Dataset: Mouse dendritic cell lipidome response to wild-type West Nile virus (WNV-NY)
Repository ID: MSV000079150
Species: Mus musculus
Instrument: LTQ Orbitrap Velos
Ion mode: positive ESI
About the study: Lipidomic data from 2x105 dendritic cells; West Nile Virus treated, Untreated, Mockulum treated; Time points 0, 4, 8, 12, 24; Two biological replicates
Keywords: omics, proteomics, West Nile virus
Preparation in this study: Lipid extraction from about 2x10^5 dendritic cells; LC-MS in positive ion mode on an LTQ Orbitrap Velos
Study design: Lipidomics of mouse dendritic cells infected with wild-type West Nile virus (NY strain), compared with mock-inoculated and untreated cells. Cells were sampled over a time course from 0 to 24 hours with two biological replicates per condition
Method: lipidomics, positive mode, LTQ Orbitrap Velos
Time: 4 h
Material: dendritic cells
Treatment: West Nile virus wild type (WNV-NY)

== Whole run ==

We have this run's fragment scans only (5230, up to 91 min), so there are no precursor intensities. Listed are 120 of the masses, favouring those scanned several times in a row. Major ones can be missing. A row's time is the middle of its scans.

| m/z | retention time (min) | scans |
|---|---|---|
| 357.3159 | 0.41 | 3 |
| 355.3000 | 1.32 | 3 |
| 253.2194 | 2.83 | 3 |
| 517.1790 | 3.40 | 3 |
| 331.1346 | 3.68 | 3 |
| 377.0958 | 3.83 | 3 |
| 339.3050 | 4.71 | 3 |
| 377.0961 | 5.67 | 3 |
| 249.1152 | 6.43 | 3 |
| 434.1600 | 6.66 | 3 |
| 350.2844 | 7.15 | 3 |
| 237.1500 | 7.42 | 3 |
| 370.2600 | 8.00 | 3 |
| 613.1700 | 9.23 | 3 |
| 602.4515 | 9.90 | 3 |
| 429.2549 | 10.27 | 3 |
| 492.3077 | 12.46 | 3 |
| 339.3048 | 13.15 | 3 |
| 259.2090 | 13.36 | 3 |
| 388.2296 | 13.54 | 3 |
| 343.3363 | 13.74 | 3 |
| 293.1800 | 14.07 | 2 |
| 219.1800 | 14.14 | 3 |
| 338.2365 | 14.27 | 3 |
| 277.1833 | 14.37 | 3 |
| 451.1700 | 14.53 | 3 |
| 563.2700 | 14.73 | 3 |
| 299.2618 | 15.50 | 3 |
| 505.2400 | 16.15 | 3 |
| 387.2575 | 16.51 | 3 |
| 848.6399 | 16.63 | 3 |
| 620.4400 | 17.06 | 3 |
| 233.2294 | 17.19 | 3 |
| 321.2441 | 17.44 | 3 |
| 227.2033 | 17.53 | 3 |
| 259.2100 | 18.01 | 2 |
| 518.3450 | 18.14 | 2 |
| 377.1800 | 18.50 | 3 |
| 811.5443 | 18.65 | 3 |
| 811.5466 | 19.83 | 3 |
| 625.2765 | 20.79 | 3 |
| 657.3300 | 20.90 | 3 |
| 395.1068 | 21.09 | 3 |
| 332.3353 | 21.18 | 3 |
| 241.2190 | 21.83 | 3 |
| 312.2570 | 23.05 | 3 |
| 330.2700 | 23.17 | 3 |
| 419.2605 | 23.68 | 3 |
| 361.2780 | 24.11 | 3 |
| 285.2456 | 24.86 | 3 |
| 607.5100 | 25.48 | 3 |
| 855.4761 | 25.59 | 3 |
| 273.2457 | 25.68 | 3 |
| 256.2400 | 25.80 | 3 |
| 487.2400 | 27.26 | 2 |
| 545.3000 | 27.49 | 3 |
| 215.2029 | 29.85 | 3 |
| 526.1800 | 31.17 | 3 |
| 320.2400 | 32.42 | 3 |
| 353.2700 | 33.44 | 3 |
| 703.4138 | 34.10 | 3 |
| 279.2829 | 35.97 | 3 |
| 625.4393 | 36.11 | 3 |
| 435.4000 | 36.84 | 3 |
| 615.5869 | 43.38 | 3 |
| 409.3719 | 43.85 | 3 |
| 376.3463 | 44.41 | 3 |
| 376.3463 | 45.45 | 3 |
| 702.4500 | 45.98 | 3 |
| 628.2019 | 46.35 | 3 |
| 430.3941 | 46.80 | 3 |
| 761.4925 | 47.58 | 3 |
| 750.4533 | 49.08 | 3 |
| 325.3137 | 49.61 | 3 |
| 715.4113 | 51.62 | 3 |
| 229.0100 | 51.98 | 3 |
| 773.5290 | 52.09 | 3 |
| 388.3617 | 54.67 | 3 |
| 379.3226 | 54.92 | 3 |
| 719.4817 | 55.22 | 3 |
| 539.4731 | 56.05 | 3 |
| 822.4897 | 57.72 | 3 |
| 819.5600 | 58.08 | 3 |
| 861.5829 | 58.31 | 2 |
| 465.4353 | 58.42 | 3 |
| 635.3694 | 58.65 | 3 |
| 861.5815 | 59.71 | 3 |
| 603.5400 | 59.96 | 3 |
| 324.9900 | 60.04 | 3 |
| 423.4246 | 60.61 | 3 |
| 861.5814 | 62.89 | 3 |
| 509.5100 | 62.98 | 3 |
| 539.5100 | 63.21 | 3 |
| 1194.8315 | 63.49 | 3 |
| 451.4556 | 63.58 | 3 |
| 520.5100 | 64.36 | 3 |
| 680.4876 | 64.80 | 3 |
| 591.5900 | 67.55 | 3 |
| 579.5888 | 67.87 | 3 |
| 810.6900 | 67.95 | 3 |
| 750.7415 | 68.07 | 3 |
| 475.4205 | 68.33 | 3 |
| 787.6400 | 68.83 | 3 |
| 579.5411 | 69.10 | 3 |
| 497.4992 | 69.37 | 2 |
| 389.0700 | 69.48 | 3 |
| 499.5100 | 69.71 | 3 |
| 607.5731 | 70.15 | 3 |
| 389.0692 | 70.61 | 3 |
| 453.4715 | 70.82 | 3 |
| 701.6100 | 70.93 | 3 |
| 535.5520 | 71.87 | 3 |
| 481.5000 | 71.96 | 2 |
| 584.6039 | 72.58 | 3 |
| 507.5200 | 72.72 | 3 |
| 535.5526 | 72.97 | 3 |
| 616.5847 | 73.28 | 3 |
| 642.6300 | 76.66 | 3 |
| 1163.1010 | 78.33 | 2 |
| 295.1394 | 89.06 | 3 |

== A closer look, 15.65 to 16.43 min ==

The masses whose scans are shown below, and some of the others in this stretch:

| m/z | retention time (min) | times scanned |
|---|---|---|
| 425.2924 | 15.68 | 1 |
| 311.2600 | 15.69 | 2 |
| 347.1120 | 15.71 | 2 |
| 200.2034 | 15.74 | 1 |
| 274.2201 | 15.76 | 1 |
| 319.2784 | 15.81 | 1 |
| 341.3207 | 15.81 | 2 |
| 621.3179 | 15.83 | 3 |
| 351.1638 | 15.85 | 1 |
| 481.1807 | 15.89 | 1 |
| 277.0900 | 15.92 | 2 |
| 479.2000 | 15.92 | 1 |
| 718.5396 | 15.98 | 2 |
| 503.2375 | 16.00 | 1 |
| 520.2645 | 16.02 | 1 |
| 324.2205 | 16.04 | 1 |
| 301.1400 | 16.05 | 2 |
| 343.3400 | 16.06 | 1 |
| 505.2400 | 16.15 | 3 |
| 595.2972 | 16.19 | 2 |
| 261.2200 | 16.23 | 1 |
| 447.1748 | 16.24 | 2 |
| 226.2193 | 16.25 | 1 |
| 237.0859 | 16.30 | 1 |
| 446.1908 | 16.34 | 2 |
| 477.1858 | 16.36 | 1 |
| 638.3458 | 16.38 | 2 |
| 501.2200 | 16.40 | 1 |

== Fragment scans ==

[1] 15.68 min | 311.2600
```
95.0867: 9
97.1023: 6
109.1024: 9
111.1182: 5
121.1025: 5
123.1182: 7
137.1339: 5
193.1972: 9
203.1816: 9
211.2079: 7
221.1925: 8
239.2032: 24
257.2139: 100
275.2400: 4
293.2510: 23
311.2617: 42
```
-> Ion formula probably C19H35O3+. Estimated probability 0.63.
Peak assignments: m/z 311.2617 C19H35O3+ (precursor) | m/z 293.2510 C19H33O2+ (H2O lost) | m/z 275.2400 C19H31O+ (2 H2O lost) | m/z 257.2139 C15H29O3+ (C4H6 lost) | m/z 239.2032 C15H27O2+ (C4H8O lost) | m/z 221.1925 C15H25O+ (C4H10O2 lost) | m/z 211.2079 C14H27O+ | m/z 193.1972 C14H25+ | m/z 137.1339 C10H17+ | m/z 123.1182 C9H15+ | m/z 121.1025 C9H13+ | m/z 111.1182 C8H15+ | m/z 109.1024 C8H13+ | m/z 97.1023 C7H13+ | m/z 95.0867 C7H11+

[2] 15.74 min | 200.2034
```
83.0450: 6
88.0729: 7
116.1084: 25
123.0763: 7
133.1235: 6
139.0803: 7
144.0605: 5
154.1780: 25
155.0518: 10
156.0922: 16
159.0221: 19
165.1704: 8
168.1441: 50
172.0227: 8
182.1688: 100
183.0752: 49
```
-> Ion formula probably C12H26NO+. Some main peaks are unassigned, so the spectrum may be mixed.

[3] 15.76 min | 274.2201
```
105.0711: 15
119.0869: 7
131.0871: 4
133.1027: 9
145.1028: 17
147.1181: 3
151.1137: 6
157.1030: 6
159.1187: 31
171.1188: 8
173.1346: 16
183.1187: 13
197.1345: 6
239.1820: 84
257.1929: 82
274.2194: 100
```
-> Ion formula probably C18H28NO+. Estimated probability 0.81.
Peak assignments: m/z 274.2194 C18H28NO+ (precursor) | m/z 257.1929 C18H25O+ (NH3 lost) | m/z 239.1820 C18H23+ (H2O + NH3 lost) | m/z 197.1345 C15H17+ | m/z 173.1346 C13H17+ | m/z 171.1188 C13H15+ | m/z 159.1187 C12H15+ | m/z 157.1030 C12H13+ | m/z 151.1137 C10H15O+ | m/z 147.1181 C11H15+ | m/z 145.1028 C11H13+ | m/z 133.1027 C10H13+ | m/z 131.0871 C10H11+ | m/z 119.0869 C9H11+ | m/z 105.0711 C8H9+

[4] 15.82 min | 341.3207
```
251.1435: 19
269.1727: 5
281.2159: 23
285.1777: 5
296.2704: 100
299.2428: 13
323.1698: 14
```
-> Ion formula probably C20H41N2O2+. This scan alone may not settle the call.

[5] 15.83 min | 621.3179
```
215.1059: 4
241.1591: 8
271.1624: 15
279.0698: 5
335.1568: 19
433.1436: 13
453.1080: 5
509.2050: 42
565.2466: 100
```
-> Composition C33H51O7P2+; not identified further. This scan alone may not settle the call.

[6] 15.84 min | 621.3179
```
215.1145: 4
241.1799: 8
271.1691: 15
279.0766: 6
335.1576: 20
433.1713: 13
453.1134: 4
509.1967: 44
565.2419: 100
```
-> Composition C33H51O7P2+; not identified further. This scan alone may not settle the call.

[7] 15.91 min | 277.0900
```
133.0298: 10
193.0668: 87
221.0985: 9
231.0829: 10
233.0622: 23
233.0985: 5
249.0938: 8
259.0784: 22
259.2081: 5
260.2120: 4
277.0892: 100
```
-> Ion formula probably C18H13O3+. Estimated probability 0.79.
Peak assignments: m/z 277.0892 C18H13O3+ (precursor) | m/z 259.0784 C18H11O2+ (H2O lost) | m/z 249.0938 C17H13O2+ (CO lost) | m/z 233.0985 C17H13O+ (CO2 lost) | m/z 233.0622 C16H9O2+ (C2H4O lost) | m/z 231.0829 C17H11O+ (CH2O2 lost) | m/z 221.0985 C16H13O+ (C2O2 lost) | m/z 193.0668 C14H9O+ (C4H4O2 lost) | m/z 133.0298 C8H5O2+

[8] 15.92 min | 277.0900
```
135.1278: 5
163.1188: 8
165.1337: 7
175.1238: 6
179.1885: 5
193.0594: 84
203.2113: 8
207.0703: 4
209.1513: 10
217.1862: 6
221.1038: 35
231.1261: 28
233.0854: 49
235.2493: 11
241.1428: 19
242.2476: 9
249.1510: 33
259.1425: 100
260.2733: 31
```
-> Ion formula probably C18H13O3+. This scan alone may not settle the call. Some main peaks are unassigned, so the spectrum may be mixed.

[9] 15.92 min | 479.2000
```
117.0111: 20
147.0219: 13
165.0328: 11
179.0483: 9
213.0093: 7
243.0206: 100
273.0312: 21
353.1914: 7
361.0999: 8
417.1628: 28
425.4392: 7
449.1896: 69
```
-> Ion formula probably C21H37O8P2+. Estimated probability 0.68.
Peak assignments: m/z 449.1896 C20H35O7P2+ (CH2O lost) | m/z 417.1628 C19H31O6P2+ (C2H6O2 lost) | m/z 361.0999 C15H23O6P2+ | m/z 353.1914 C19H30O4P+ | m/z 273.0312 C7H15O7P2+ | m/z 213.0093 C5H11O5P2+ | m/z 179.0483 C6H12O4P+ | m/z 165.0328 C5H10O4P+ | m/z 147.0219 C5H8O3P+

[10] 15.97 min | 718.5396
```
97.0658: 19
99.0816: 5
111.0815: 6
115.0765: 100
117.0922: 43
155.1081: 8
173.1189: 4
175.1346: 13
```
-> Candidate ion formulas, none certain: C39H77NO8P+, score 0.15.

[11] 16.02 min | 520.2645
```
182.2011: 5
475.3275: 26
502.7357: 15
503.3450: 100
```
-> Ion formula probably C22H44NNaO9P+. This ion alone may not settle the call. Some main peaks are unassigned, so the spectrum may be mixed.

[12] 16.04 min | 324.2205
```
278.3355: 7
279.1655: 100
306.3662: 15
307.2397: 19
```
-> Ion formula probably C18H30NO4+. This scan alone may not settle the call. Some main peaks are unassigned, so the spectrum may be mixed.

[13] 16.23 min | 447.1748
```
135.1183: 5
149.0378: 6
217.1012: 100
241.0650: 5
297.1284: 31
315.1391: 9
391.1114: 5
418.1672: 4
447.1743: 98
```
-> Candidate ion formulas, none certain: C21H27N4O5S+, score 0.09.

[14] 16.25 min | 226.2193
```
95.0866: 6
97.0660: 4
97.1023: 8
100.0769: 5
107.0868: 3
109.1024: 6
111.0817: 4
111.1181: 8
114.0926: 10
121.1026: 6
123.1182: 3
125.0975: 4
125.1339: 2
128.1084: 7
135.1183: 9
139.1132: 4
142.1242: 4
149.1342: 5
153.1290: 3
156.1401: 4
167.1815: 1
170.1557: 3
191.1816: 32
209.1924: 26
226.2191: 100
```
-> Composition C14H28NO+; not identified further. Estimated probability 0.92. Class: Fatty Acyls.
Peak assignments: m/z 226.2191 C14H28NO+ (precursor) | m/z 209.1924 C14H25O+ (NH3 lost) | m/z 191.1816 C14H23+ (H2O + NH3 lost) | m/z 170.1557 C10H20NO+ (C4H8 lost) | m/z 167.1815 C12H23+ (C2H5NO lost) | m/z 156.1401 C9H18NO+ (C5H10 lost) | m/z 153.1290 C10H17O+ (C4H11N lost) | m/z 149.1342 C11H17+ | m/z 142.1242 C8H16NO+ (C6H12 lost) | m/z 139.1132 C9H15O+ (C5H13N lost) | m/z 128.1084 C7H14NO+ (C7H14 lost) | m/z 125.1339 C9H17+ | m/z 125.0975 C8H13O+ | m/z 123.1182 C9H15+ | m/z 121.1026 C9H13+ | m/z 114.0926 C6H12NO+ | m/z 111.1181 C8H15+ | m/z 111.0817 C7H11O+ | m/z 109.1024 C8H13+ | m/z 107.0868 C8H11+ | m/z 100.0769 C5H10NO+ | m/z 97.1023 C7H13+ | m/z 97.0660 C6H9O+ | m/z 95.0866 C7H11+

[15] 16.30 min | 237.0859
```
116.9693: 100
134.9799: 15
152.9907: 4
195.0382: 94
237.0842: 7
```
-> Reads as calcium adduct ion (CaC8H21O3S+). Estimated probability 0.93.

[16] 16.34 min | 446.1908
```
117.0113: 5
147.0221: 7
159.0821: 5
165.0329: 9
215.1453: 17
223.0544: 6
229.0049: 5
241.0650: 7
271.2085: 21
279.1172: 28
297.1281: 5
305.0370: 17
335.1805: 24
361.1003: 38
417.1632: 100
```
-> Unassigned.

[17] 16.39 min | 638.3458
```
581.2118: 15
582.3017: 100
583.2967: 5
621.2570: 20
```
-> Candidate ion formulas, none certain: C29H52NO14+, score 0.11.

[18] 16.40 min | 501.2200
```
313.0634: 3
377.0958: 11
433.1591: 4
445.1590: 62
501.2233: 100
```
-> Candidate ion formulas, none certain: C31H34O4P+, score 0.56. The first would be C31H33O4P as [M+H]+. Under C31H34O4P+: assigned ions: 445.1590 C27H26O4P+, 433.1591 C26H26O4P+, 377.0958 C22H18O4P+, 313.0634 C17H14O4P+. Mass differences fit C4H8 to 445.1590.

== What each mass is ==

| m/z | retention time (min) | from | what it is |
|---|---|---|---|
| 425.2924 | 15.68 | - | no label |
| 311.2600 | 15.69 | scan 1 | tentatively C19H35O3+ |
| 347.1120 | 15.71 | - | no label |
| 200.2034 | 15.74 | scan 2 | tentatively C12H26NO+ (the spectrum may be mixed) |
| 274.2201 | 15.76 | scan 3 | tentatively C18H28NO+ |
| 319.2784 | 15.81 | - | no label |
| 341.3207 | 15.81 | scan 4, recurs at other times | tentatively C20H41N2O2+ (perhaps background, or a peak's tail) |
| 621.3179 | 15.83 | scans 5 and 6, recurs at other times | probably C33H51O7P2+ (perhaps background, or a peak's tail) |
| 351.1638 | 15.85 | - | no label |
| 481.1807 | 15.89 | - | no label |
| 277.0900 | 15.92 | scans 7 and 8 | tentatively C18H13O3+ |
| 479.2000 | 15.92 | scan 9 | tentatively C21H37O8P2+ |
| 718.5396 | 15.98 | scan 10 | no label |
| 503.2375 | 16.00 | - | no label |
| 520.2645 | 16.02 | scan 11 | tentatively C22H44NNaO9P+ (the spectrum may be mixed) |
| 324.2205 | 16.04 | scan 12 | tentatively C18H30NO4+ (the spectrum may be mixed) |
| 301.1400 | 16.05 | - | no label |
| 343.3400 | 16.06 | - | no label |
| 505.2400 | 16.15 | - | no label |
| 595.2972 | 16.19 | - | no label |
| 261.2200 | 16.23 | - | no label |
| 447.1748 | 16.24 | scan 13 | no label |
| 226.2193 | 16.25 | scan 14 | C14H28NO+ |
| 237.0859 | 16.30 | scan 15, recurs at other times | probably a calcium adduct ion (perhaps background, or a peak's tail) |
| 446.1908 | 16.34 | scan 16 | no label |
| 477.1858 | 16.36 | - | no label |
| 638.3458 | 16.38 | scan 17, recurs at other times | no label (perhaps background, or a peak's tail) |
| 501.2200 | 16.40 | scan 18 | no label |